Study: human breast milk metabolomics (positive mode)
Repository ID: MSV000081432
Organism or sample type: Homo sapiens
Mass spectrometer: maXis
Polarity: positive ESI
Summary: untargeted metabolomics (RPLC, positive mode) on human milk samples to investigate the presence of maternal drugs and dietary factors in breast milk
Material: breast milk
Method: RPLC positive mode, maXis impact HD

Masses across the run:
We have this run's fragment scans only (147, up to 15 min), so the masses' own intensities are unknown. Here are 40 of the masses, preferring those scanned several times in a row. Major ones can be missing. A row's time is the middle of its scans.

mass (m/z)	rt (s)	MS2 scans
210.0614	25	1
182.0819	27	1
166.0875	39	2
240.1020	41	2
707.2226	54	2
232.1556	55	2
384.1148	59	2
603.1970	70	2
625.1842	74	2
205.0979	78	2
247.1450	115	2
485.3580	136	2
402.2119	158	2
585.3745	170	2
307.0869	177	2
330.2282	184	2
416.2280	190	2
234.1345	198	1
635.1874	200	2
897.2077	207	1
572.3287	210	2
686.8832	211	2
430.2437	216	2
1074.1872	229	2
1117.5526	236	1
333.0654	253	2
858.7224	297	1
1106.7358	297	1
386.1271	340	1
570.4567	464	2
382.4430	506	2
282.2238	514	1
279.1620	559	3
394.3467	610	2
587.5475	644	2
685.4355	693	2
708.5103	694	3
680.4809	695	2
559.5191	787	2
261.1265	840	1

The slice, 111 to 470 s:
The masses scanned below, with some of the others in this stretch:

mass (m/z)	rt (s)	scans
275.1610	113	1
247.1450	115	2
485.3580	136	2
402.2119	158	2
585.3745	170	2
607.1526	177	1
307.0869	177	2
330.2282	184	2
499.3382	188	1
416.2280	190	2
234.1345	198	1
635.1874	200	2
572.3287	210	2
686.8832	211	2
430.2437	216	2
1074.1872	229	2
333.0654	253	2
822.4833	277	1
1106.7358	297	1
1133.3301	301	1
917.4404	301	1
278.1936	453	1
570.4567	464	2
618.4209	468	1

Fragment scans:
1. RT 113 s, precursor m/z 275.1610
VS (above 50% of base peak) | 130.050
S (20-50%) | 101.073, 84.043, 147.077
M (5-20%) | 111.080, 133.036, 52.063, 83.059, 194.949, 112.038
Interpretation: Ion formula probably C12H23N2O5+. Confidence 0.56.
Assigned peaks: 84.043 C4H6NO+; 101.073 C4H9N2O+; 111.080 C7H11O+; 112.038 C5H6NO2+; 130.050 C5H8NO3+; 147.077 C5H11N2O3+

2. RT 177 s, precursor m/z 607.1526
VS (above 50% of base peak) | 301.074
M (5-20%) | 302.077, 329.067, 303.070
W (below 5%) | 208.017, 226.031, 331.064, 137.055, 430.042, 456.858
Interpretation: Tentative formulas, best first: C25H27N4O14+ 0.09. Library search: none.

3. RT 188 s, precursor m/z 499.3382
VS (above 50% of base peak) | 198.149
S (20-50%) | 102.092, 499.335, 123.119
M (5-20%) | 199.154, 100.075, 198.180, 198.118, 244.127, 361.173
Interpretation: By mass alone: 123.119 C9H15+. No formula scored well. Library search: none.

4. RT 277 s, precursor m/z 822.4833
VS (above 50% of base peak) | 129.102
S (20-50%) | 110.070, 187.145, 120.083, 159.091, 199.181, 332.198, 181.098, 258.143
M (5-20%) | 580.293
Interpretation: No formula scored well. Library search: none.

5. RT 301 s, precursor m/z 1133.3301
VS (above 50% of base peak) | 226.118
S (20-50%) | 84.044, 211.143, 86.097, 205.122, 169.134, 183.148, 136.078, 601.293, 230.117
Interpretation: By mass alone: 86.097 C5H12N+. Possible markers: 86.097 (leucine or isoleucine immonium). No formula scored well. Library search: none.

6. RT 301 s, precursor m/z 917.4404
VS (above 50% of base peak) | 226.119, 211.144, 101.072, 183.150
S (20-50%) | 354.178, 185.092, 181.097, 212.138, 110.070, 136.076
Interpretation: By mass alone: 101.072 C4H9N2O+. No formula scored well. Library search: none.

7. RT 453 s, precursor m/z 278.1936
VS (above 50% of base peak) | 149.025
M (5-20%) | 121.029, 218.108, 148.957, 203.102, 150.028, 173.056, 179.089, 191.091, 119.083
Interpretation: Ion formula probably C20H24N+. This scan alone may not settle the call.

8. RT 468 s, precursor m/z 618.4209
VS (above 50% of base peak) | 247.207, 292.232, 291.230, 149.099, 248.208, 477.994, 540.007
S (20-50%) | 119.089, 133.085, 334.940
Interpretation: Ion formula probably C32H60NO10+. The call may need more than this one scan. Much of the strong signal is not assigned to this ion.

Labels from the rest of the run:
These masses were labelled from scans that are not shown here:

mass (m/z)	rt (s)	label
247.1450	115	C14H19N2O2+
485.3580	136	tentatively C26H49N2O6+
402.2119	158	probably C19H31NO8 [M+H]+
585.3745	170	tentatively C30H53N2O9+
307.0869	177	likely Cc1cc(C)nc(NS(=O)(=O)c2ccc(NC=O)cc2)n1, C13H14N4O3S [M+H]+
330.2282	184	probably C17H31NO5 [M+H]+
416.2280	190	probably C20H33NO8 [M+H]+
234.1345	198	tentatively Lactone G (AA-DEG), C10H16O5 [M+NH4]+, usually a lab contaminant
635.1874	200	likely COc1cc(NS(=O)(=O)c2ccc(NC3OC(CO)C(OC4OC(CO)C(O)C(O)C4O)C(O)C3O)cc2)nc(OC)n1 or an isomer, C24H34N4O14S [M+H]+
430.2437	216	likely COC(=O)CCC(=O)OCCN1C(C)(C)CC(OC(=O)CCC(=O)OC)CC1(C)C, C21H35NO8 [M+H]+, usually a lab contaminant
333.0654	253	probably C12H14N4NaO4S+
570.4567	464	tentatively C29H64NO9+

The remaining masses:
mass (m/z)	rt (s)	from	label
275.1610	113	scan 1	tentatively C12H23N2O5+
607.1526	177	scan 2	unknown
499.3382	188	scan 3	unknown
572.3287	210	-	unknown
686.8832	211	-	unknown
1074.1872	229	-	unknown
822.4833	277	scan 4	unknown
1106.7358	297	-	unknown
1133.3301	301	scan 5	unknown
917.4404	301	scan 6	unknown
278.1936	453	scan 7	tentatively C20H24N+
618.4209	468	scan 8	tentatively C32H60NO10+ (the spectrum may be mixed)